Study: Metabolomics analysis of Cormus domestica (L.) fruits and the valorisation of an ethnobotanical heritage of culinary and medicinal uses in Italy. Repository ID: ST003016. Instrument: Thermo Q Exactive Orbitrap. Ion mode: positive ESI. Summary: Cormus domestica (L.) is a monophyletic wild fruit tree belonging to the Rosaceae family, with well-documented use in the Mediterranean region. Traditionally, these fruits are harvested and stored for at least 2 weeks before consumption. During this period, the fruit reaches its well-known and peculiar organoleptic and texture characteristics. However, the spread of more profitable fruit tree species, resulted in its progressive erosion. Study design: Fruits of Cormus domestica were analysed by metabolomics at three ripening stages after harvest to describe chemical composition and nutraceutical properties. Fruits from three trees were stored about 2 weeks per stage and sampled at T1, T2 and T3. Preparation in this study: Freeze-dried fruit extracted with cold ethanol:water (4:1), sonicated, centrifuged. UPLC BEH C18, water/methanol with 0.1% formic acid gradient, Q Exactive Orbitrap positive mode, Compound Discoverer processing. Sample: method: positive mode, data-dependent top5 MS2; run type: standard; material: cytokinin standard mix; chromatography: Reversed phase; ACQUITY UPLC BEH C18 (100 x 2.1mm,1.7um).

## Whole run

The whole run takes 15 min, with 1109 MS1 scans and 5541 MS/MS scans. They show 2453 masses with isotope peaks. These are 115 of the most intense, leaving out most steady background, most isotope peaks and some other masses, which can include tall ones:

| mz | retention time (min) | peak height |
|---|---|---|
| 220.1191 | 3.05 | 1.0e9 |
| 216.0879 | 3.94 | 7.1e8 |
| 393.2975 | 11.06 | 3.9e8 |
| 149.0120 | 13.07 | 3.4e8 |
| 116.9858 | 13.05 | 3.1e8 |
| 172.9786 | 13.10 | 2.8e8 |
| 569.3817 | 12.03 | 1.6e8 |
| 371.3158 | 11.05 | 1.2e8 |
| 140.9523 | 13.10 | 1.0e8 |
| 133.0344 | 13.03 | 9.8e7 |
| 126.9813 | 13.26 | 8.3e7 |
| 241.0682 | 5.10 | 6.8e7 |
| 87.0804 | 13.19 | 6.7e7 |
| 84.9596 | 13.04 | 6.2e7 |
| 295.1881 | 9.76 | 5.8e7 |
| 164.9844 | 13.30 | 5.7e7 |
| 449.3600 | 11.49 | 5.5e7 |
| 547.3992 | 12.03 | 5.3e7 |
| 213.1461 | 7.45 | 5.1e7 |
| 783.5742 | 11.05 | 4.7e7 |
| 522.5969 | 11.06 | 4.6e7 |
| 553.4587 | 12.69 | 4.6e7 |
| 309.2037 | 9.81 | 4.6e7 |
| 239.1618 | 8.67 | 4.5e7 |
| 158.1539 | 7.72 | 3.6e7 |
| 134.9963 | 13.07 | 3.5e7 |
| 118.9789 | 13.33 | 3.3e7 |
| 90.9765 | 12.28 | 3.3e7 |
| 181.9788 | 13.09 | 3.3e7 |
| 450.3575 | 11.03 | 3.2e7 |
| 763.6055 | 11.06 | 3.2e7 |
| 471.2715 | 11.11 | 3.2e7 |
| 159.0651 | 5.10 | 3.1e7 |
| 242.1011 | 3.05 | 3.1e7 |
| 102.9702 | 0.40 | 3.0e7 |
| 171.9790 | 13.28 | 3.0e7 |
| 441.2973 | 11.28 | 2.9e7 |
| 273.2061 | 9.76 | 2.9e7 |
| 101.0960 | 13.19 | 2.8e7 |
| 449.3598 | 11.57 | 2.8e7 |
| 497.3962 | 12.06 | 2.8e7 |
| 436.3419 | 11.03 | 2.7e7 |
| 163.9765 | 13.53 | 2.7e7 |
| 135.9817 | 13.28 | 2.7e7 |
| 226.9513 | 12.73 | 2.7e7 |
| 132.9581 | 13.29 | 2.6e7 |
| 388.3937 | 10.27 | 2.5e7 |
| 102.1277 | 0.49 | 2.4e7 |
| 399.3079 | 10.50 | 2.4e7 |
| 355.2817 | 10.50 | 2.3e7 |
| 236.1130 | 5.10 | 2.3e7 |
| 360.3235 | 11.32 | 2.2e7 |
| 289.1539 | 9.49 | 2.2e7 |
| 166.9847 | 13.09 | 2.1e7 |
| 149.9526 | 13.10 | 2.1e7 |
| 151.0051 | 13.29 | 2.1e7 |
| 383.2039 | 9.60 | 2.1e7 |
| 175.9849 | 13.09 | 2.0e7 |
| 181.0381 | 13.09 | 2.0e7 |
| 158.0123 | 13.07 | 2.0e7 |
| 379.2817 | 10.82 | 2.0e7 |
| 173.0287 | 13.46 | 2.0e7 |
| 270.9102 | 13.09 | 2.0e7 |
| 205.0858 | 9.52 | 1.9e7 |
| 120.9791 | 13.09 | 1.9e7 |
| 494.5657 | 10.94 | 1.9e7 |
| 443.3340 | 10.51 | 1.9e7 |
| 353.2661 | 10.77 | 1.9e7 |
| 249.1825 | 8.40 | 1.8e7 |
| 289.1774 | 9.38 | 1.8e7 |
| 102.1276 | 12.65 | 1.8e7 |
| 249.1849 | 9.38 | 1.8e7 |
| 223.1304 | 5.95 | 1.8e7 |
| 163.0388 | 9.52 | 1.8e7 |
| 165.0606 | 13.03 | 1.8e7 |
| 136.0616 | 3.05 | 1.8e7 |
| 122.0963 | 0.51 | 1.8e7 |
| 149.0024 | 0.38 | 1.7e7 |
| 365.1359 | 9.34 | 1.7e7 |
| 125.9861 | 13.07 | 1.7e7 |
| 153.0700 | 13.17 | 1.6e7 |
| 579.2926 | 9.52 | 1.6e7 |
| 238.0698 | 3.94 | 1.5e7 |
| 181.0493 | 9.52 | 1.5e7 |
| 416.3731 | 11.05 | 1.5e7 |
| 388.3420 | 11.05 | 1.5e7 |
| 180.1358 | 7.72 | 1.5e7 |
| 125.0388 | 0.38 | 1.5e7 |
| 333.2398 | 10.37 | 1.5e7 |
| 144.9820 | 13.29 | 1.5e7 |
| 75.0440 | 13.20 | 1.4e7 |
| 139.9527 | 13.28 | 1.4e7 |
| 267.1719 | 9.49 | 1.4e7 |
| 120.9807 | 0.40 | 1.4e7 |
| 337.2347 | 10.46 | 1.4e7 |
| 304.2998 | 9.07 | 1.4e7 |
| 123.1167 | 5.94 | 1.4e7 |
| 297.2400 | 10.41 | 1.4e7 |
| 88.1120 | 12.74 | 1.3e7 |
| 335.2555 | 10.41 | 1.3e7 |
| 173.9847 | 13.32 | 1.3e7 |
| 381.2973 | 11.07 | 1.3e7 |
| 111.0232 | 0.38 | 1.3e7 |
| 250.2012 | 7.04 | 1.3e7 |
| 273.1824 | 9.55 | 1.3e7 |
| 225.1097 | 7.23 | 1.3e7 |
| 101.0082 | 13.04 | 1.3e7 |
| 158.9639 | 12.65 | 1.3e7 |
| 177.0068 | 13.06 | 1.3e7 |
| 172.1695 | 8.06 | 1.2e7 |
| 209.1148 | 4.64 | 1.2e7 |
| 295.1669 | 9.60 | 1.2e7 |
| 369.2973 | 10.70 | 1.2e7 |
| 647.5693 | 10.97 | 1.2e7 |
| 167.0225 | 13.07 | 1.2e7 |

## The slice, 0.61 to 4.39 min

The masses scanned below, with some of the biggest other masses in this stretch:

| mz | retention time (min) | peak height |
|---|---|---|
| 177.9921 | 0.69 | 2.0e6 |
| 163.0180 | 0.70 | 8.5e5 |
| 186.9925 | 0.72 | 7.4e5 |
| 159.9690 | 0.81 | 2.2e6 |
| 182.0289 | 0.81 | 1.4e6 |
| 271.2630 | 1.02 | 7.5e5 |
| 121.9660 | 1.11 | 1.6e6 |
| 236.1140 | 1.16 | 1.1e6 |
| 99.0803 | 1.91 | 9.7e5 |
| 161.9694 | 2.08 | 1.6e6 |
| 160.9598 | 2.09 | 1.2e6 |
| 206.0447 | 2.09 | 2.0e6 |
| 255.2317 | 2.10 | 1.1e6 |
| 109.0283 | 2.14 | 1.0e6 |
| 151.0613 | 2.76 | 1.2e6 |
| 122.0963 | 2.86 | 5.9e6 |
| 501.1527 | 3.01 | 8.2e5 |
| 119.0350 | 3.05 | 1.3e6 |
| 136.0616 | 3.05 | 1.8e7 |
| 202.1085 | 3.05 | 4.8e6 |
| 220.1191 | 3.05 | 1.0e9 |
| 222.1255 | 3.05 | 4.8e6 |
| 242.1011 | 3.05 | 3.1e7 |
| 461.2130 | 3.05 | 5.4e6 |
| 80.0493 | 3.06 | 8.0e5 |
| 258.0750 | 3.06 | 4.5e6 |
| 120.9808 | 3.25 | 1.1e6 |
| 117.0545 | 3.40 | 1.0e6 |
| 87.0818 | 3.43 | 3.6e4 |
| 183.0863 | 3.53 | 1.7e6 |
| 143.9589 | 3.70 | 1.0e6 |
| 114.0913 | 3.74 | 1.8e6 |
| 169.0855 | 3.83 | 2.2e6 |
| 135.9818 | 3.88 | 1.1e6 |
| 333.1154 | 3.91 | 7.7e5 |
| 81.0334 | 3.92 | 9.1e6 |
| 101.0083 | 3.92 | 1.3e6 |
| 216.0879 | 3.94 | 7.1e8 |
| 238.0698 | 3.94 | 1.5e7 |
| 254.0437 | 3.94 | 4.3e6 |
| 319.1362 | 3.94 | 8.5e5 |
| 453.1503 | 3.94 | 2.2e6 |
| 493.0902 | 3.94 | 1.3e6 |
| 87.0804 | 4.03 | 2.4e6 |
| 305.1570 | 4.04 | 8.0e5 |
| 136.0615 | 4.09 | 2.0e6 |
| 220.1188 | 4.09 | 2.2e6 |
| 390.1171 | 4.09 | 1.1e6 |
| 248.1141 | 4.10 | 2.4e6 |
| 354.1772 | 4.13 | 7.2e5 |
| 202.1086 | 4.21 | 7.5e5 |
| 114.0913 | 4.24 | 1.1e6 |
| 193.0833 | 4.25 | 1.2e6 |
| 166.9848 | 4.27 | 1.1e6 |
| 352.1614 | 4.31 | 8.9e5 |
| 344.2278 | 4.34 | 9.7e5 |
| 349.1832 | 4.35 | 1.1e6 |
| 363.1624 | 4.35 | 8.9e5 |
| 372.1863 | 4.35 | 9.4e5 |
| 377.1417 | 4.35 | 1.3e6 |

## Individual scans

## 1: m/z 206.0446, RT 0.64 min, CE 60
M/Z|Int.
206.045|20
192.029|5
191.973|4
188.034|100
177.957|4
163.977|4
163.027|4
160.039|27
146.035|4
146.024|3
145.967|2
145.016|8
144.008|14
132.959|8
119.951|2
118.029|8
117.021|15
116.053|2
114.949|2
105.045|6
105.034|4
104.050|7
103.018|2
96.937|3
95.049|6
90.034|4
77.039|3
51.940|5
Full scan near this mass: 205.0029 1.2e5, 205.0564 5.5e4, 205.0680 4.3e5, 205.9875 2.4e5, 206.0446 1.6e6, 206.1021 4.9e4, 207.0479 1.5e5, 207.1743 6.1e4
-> C10H8NO4+; most likely C10H7NO4 as [M+H]+. No structure assigned.
Peak formulas, by exact mass:
206.045 = precursor
192.029 = C9H6NO4+ (loss of CH2)
188.034 = C10H6NO3+ (loss of H2O)
160.039 = C9H6NO2+ (loss of CH2O2)
118.029 = C7H4NO+ (loss of C3H4O3)
104.050 = C7H6N+
90.034 = C6H4N+

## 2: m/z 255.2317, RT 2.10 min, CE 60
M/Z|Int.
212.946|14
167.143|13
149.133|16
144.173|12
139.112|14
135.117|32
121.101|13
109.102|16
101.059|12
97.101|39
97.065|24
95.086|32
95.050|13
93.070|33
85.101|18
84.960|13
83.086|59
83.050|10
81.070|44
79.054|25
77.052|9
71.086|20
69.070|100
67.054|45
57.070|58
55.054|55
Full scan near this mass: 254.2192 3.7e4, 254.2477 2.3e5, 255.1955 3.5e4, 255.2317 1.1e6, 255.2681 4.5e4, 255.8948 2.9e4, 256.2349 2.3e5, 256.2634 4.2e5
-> Ion formula C16H31O2+; adduct and structure open. Class: Fatty Acyls.
Peak formulas, by exact mass:
167.143 = C11H19O+ (loss of C5H12O)
139.112 = C9H15O+
135.117 = C10H15+
121.101 = C9H13+
109.102 = C8H13+
101.059 = C5H9O2+
97.101 = C7H13+
97.065 = C6H9O+
95.086 = C7H11+
95.050 = C6H7O+
93.070 = C7H9+
85.101 = C6H13+
83.086 = C6H11+
83.050 = C5H7O+
81.070 = C6H9+
79.054 = C6H7+
71.086 = C5H11+
69.070 = C5H9+
67.054 = C5H7+
57.070 = C4H9+
55.054 = C4H7+

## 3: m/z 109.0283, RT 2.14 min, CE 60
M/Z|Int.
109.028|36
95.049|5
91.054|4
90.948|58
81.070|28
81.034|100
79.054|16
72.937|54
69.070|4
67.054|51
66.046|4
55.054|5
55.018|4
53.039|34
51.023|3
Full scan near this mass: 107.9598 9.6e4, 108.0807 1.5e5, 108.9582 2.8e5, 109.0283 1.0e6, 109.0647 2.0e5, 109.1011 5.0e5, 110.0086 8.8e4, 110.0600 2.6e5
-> Ion formula C6H5O2+; adduct and structure open. The spectrum may be mixed.

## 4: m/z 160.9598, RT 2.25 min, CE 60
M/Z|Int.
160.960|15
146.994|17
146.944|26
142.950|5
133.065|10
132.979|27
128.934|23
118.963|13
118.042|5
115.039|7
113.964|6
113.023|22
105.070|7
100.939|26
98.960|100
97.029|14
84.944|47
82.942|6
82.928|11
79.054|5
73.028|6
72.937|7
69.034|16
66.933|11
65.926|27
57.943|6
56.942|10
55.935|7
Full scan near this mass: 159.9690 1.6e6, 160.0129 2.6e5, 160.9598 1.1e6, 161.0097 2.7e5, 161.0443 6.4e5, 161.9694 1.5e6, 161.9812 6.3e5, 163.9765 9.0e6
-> Reads as inorganic or metal-containing ion. The spectrum may be mixed.

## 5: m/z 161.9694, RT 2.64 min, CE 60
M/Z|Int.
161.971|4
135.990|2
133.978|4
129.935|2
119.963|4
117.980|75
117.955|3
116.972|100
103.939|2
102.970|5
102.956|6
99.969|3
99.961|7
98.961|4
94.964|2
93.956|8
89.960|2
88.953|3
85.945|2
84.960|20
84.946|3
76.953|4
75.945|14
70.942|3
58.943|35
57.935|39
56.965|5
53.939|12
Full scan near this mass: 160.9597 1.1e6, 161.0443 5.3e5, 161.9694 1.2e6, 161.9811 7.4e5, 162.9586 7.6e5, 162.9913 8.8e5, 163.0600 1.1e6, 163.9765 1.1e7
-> Reads as inorganic or metal-containing ion. The spectrum may be mixed.

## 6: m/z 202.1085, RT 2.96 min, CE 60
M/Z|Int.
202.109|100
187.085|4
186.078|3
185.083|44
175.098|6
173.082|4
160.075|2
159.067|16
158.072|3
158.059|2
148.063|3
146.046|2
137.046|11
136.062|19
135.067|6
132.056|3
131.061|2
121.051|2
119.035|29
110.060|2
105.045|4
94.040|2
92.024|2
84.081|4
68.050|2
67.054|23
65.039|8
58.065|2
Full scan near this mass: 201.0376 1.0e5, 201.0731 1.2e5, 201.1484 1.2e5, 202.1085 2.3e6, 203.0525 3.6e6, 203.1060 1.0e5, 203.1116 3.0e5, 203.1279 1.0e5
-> Ion formula C10H12N5+; adduct and structure open. Class: Imidazopyrimidines.
Ranked candidates:
Zeatin, CC(=CCNc1nc[nH]c2ncnc1-2)CO as [M+H-H2O]+: 0.23
N-(3-methylbuta-1,3-dienyl)-7H-purin-6-amine, C=C(C)C=CNc1ncnc2nc[nH]c12 as [M+H]+: 0.20
something else: 0.57
Peak formulas, by exact mass:
202.109 = precursor
186.078 = C9H8N5+ (loss of CH4)
185.083 = C10H9N4+ (loss of NH3)
175.098 = C9H11N4+ (loss of HCN)
173.082 = C9H9N4+ (loss of CH3N)
159.067 = C8H7N4+ (loss of C2H5N)
158.072 = C9H8N3+ (loss of CH4N2)
146.046 = C6H4N5+ (loss of C4H8)
136.062 = C5H6N5+ (loss of C5H6)
135.067 = C6H7N4+ (loss of C4H5N)
132.056 = C7H6N3+ (loss of C3H6N2)
131.061 = C8H7N2+ (loss of C2H5N3)
121.051 = C5H5N4+ (loss of C5H7N)
119.035 = C5H3N4+ (loss of C5H9N)
105.045 = C6H5N2+ (loss of C4H7N3)
92.024 = C4H2N3+
67.054 = C5H7+
65.039 = C5H5+
58.065 = C3H8N+

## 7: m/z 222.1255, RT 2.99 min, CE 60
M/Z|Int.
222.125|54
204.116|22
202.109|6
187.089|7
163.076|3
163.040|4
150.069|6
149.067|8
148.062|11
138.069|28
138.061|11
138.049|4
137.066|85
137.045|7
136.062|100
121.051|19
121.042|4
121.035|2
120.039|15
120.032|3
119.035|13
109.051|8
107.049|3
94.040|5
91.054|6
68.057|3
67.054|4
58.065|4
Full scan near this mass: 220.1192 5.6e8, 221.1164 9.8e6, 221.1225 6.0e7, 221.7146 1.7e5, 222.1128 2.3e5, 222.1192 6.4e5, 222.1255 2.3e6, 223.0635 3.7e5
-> Precursor loses H2O to 204.116.

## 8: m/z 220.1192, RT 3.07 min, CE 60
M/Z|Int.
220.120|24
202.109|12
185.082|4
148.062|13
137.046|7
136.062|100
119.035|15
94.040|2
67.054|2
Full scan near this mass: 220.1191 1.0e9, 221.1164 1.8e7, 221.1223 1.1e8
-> Neutral formula C10H13N5O ([M+H]+); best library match Zeatin, SMILES CC(=CCNc1ncnc2[nH]cnc12)CO. Belongs to Organoheterocyclic compounds / Imidazopyrimidines.
Peak formulas, by exact mass:
220.120 = precursor
202.109 = C10H12N5+ (loss of H2O)
185.082 = C10H9N4+ (loss of H2O + NH3)
148.062 = C6H6N5+ (piece *CNc1ncnc2[nH]cnc12)
136.062 = C5H6N5+ protonated adenine
119.035 = C5H3N4+ (piece *c1ncnc2[nH]cnc12)

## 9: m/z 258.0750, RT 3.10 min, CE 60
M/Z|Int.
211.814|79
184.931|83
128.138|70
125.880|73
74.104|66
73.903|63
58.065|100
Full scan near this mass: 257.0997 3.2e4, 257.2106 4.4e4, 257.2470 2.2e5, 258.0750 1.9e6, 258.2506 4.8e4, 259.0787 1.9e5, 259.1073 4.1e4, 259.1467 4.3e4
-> Elutes with scan 8, and together they fit one molecule, C10H13N5O, as [M+H]+ there and [M+K]+ here. So this ion is probably C10H13KN5O+.

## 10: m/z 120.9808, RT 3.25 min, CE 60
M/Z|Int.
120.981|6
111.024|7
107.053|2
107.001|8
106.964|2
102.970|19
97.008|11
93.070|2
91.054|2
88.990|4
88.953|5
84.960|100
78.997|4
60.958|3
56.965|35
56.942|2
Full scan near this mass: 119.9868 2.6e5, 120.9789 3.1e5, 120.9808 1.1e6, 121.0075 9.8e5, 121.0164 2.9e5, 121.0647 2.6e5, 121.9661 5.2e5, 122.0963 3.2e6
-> Probably not a sample metabolite as such: calcium adduct ion, CaCH5O4+. The spectrum may be mixed.

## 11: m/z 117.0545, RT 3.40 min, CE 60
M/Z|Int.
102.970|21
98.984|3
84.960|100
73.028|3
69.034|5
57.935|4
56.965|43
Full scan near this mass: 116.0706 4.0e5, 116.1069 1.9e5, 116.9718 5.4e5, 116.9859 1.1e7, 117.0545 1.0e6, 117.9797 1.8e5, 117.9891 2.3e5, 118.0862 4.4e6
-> Ion formula C5H9O3+; adduct and structure open. This scan alone may not settle the call. Some main peaks are unassigned, so the spectrum may be mixed. The spectrum may be mixed.

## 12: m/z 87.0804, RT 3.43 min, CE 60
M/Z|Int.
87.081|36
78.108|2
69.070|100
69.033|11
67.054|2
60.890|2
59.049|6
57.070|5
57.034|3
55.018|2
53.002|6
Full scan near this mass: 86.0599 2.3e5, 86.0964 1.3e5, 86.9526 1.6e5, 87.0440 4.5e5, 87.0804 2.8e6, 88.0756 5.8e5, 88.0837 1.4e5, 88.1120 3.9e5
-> C5H11O+; most likely C5H10O as [M+H]+. No structure assigned.
Ranked candidates for C5H10O [M+H]+:
Cyclopentanol, OC1CCCC1: 0.25
2-Methyltetrahydrofuran, CC1CCCO1: 0.05
Isoprenol, C=C(C)CCO: 0.04
Tetrahydropyran, C1CCOCC1: 0.03
something else: 0.63
Peak formulas, by exact mass:
87.081 = precursor
69.070 = C5H9+ (loss of H2O)
59.049 = C3H7O+ (loss of C2H4)
57.070 = C4H9+ (loss of CH2O)

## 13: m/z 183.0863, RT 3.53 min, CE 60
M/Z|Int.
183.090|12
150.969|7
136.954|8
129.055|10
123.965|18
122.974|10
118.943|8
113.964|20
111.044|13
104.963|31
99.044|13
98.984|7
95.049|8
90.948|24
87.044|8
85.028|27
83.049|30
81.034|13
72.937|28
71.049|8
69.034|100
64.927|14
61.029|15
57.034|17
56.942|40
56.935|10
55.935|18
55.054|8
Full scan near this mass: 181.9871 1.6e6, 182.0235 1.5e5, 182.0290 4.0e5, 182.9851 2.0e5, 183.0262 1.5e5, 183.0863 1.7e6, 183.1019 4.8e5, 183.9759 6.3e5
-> [M+H]+ of C6H14O6; probably Mannitol, OCC(O)C(O)C(O)C(O)CO or a near isomer.
Peak formulas, by exact mass:
129.055 = C6H9O3+ (loss of 3 H2O)
111.044 = C6H7O2+
99.044 = C5H7O2+
87.044 = C4H7O2+
85.028 = C4H5O2+
83.049 = C5H7O+
81.034 = C5H5O+
71.049 = C4H7O+
69.034 = C4H5O+
61.029 = C2H5O2+
57.034 = C3H5O+
55.054 = C4H7+

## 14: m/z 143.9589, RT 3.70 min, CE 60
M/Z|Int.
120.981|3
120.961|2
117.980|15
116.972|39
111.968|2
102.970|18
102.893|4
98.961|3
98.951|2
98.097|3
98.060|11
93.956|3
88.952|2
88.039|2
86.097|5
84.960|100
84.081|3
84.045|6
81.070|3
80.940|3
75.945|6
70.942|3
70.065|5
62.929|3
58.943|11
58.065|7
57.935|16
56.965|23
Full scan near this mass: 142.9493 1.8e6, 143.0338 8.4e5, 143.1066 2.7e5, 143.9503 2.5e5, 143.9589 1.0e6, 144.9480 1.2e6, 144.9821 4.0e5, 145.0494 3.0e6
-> Reads as inorganic or metal-containing ion. The spectrum may be mixed.

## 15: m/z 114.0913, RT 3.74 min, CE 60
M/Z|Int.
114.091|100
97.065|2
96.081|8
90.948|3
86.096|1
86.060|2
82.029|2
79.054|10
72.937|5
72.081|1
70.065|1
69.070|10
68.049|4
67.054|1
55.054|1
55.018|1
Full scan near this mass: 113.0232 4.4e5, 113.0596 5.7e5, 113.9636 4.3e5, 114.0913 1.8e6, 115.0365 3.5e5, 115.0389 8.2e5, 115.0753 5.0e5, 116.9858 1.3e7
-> Ion formula C6H12NO+; adduct and structure open.
Peak formulas, by exact mass:
114.091 = precursor
97.065 = C6H9O+ (loss of NH3)
96.081 = C6H10N+ (loss of H2O)
86.096 = C5H12N+ (loss of CO)
86.060 = C4H8NO+ (loss of C2H4)
79.054 = C6H7+ (loss of H2O + NH3)
72.081 = C4H10N+ (loss of C2H2O)
70.065 = C4H8N+ (loss of C2H4O)
69.070 = C5H9+ (loss of CH3NO)
68.049 = C4H6N+ (loss of C2H6O)
67.054 = C5H7+ (loss of CH5NO)
55.054 = C4H7+ (loss of C2H5NO)
55.018 = C3H3O+ (loss of C3H9N)

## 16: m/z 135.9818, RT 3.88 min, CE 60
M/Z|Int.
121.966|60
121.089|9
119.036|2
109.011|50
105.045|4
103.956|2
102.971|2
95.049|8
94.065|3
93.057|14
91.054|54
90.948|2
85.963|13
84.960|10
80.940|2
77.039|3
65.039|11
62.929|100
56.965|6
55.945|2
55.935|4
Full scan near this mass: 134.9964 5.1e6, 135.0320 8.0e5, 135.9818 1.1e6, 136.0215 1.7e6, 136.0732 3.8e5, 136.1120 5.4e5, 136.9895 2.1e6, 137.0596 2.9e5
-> Reads as inorganic or metal-containing ion. The spectrum may be mixed.

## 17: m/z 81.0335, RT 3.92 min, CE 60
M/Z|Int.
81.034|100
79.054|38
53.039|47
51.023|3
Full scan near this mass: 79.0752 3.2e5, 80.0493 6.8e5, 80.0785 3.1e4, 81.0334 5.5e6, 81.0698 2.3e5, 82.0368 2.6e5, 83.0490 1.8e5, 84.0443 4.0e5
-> Ion formula C5H5O+; adduct and structure open. May be an in-source fragment.
Peak formulas, by exact mass:
81.034 = precursor
53.039 = C4H5+ (loss of CO)
51.023 = C4H3+ (loss of CH2O)

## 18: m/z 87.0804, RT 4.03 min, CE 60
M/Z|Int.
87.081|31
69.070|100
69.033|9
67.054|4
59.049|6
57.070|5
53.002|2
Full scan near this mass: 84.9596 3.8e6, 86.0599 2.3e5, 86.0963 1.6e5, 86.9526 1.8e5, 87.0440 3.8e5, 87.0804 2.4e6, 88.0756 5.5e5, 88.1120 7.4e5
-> C5H11O+; most likely C5H10O as [M+H]+. No structure assigned.
Ranked candidates for C5H10O [M+H]+:
Cyclopentanol, OC1CCCC1: 0.25
2-Methyltetrahydrofuran, CC1CCCO1: 0.05
Isoprenol, C=C(C)CCO: 0.04
Tetrahydropyran, C1CCOCC1: 0.03
something else: 0.63
Peak formulas, by exact mass:
87.081 = precursor
69.070 = C5H9+ (loss of H2O)
59.049 = C3H7O+ (loss of C2H4)
57.070 = C4H9+ (loss of CH2O)

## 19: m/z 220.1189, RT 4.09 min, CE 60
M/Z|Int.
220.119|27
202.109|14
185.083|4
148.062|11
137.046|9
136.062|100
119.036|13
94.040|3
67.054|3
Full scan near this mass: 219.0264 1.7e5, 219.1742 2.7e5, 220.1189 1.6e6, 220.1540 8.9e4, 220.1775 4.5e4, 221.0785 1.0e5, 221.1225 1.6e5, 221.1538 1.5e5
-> Putatively Zeatin (C10H13N5O, [M+H]+): n1c[nH]c2ncnc(NCC=C(C)CO)c12. Class: Organoheterocyclic compounds / Imidazopyrimidines.
Peak formulas, by exact mass:
220.119 = precursor
202.109 = C10H12N5+ (loss of H2O)
185.083 = C10H9N4+ (loss of H2O + NH3)
148.062 = C6H6N5+ (piece *CNc1ncnc2[nH]cnc12)
136.062 = C5H6N5+ protonated adenine
119.036 = C5H3N4+ (piece *c1ncnc2[nH]cnc12)

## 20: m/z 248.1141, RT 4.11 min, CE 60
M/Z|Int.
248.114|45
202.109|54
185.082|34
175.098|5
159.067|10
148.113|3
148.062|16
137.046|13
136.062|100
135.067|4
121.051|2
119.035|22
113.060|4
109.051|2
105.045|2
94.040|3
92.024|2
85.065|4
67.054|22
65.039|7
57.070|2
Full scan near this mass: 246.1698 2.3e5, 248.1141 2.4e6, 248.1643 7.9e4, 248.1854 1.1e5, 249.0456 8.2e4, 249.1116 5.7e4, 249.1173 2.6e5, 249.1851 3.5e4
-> C11H14N5O2+; most likely C11H13N5O2 as [M+H]+. No structure assigned.
Ranked candidates for C11H13N5O2 [M+H]+:
2-cyclopropyl-2-(7H-purin-6-ylamino)propanoic acid, CC(Nc1ncnc2nc[nH]c12)(C(=O)O)C1CC1: 0.18
something else: 0.82
Peak formulas, by exact mass:
248.114 = precursor
202.109 = C10H12N5+ (loss of CH2O2)
185.082 = C10H9N4+ (loss of CH5NO2)
175.098 = C9H11N4+ (loss of C2H3NO2)
159.067 = C8H7N4+ (loss of C3H7NO2)
148.062 = C6H6N5+
137.046 = C5H5N4O+
136.062 = C5H6N5+
119.035 = C5H3N4+
85.065 = C5H9O+
67.054 = C5H7+
65.039 = C5H5+

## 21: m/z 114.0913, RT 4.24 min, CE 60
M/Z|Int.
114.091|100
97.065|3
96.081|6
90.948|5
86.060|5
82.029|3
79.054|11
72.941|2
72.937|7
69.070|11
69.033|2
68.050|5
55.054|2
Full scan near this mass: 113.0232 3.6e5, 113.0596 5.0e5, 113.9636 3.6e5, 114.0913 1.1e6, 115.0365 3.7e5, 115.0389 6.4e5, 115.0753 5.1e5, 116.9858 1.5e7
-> Tentatively Caprolactam, OC1=NCCCCC1 (C6H11NO, [M+H]+).
Ranked candidates:
Caprolactam, OC1=NCCCCC1 as [M+H]+: 0.66
Aminocaproic acid, NCCCCCC(=O)O as [M+H-H2O]+: 0.04
something else: 0.30
Peak formulas, by exact mass:
114.091 = precursor
97.065 = C6H9O+ (loss of NH3)
96.081 = C6H10N+ (loss of H2O)
86.060 = C4H8NO+ (loss of C2H4)
79.054 = C6H7+ (loss of H2O + NH3)
69.070 = C5H9+ (loss of CH3NO)
69.033 = C4H5O+ (loss of C2H7N)
68.050 = C4H6N+ (loss of C2H6O)
55.054 = C4H7+ (loss of C2H5NO)

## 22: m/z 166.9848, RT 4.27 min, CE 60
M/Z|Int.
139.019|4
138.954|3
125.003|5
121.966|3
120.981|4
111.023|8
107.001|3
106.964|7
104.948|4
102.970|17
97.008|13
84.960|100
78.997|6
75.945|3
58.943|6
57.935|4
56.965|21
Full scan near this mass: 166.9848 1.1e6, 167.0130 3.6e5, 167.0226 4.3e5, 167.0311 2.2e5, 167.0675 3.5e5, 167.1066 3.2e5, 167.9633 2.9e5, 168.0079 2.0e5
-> Reads as inorganic or metal-containing ion. The spectrum may be mixed.

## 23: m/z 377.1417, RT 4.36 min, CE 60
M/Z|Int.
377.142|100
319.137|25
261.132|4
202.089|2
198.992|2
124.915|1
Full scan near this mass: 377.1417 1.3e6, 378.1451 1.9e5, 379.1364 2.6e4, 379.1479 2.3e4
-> Tentative composition C14H26NaO10+.
Peak formulas, by exact mass:
377.142 = precursor
319.137 = C12H24NaO8+ (loss of C2H2O2)

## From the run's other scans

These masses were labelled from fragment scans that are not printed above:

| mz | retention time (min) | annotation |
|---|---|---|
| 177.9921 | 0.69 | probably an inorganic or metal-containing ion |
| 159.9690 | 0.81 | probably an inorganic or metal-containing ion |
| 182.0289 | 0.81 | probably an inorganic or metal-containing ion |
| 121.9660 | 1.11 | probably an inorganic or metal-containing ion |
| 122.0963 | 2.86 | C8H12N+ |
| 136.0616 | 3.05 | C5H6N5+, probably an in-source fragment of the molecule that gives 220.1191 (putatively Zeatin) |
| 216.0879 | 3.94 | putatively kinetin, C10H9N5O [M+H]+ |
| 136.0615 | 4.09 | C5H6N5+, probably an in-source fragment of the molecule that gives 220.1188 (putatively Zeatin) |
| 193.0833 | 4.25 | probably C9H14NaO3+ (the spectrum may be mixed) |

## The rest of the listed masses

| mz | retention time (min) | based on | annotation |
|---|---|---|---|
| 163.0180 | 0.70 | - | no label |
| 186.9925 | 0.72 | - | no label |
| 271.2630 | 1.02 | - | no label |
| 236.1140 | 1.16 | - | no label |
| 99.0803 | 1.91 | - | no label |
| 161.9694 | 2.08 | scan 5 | probably an inorganic or metal-containing ion |
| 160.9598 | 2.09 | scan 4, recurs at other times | probably an inorganic or metal-containing ion (perhaps background, or a peak's tail) |
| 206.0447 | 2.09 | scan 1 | probably C10H7NO4 [M+H]+ |
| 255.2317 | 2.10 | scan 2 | C16H31O2+ |
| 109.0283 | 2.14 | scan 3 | probably C6H5O2+ (the spectrum may be mixed) |
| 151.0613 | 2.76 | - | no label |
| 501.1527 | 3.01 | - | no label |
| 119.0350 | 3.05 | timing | probably an in-source fragment of the molecule that gives 220.1191 (putatively Zeatin) |
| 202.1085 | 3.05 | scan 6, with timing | probably [M+H-H2O]+ of the molecule that gives 220.1191 (putatively Zeatin) |
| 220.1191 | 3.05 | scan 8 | putatively Zeatin, C10H13N5O [M+H]+ |
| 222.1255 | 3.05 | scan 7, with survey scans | probably an isotope peak of 220.1191 |
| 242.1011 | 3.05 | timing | probably [M+Na]+ of the molecule that gives 220.1191 (putatively Zeatin) |
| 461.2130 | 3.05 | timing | probably [2M+Na]+ of the molecule that gives 220.1191 (putatively Zeatin) |
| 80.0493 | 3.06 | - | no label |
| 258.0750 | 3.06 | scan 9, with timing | probably [M+K]+ of the molecule that gives 220.1191 (putatively Zeatin) |
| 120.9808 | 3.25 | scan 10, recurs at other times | probably a calcium adduct ion (perhaps background, or a peak's tail) |
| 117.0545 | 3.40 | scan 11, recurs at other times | probably C5H9O3+ (the spectrum may be mixed) (perhaps background, or a peak's tail) |
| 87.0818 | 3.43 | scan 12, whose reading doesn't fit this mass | no label |
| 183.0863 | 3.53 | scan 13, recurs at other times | likely Mannitol or an isomer, C6H14O6 [M+H]+ (perhaps background, or a peak's tail) |
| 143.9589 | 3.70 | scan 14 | probably an inorganic or metal-containing ion |
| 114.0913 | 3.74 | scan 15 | C6H12NO+ |
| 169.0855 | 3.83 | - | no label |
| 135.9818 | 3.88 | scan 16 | probably an inorganic or metal-containing ion |
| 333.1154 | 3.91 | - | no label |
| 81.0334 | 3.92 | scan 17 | C5H5O+ |
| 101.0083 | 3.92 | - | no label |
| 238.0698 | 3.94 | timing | probably [M+Na]+ of the molecule that gives 216.0879 (putatively kinetin) |
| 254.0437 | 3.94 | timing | probably [M+K]+ of the molecule that gives 216.0879 (putatively kinetin) |
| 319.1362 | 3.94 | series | likely an ethoxylated polymer, one of a series 44.026 Da apart in neutral mass |
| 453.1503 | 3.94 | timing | probably [2M+Na]+ of the molecule that gives 216.0879 (putatively kinetin) |
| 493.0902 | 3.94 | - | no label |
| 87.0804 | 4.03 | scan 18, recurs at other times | probably C5H10O [M+H]+ (perhaps background, or a peak's tail) |
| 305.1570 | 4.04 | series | likely an ethoxylated polymer, one of a series 44.026 Da apart in neutral mass |
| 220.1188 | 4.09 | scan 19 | putatively Zeatin, C10H13N5O [M+H]+ |
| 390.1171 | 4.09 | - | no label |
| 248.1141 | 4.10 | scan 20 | probably C11H13N5O2 [M+H]+ |
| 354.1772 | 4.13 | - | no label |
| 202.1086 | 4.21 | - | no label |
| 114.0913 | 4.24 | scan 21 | tentatively Caprolactam, C6H11NO [M+H]+, usually a lab contaminant |
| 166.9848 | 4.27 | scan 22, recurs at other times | probably an inorganic or metal-containing ion (perhaps background, or a peak's tail) |
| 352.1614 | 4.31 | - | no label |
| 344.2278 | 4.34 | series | likely an ethoxylated polymer, one of a series 44.026 Da apart in neutral mass |
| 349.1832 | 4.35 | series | likely an ethoxylated polymer, one of a series 44.026 Da apart in neutral mass |
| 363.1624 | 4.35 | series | likely an ethoxylated polymer, one of a series 44.026 Da apart in neutral mass |
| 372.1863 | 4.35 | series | likely an ethoxylated polymer, one of a series 44.026 Da apart in neutral mass |
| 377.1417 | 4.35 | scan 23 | tentatively C14H26NaO10+ |

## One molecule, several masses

- At 3.05 min, 7 masses probably come from one molecule, putatively Zeatin (C10H13N5O): 220.1191 [M+H]+, 242.1011 [M+Na]+, 258.0750 [M+K]+, 202.1085 [M+H-H2O]+, 461.2130 [2M+Na]+, 119.0350 fragment and 136.0616 fragment.
- At 3.94 min, 4 masses probably come from one molecule, putatively kinetin (C10H9N5O): 216.0879 [M+H]+, 238.0698 [M+Na]+, 254.0437 [M+K]+ and 453.1503 [2M+Na]+.
- At 4.09 min, 2 masses probably come from one molecule, putatively Zeatin (C10H13N5O): 220.1188 [M+H]+ and 136.0615 fragment.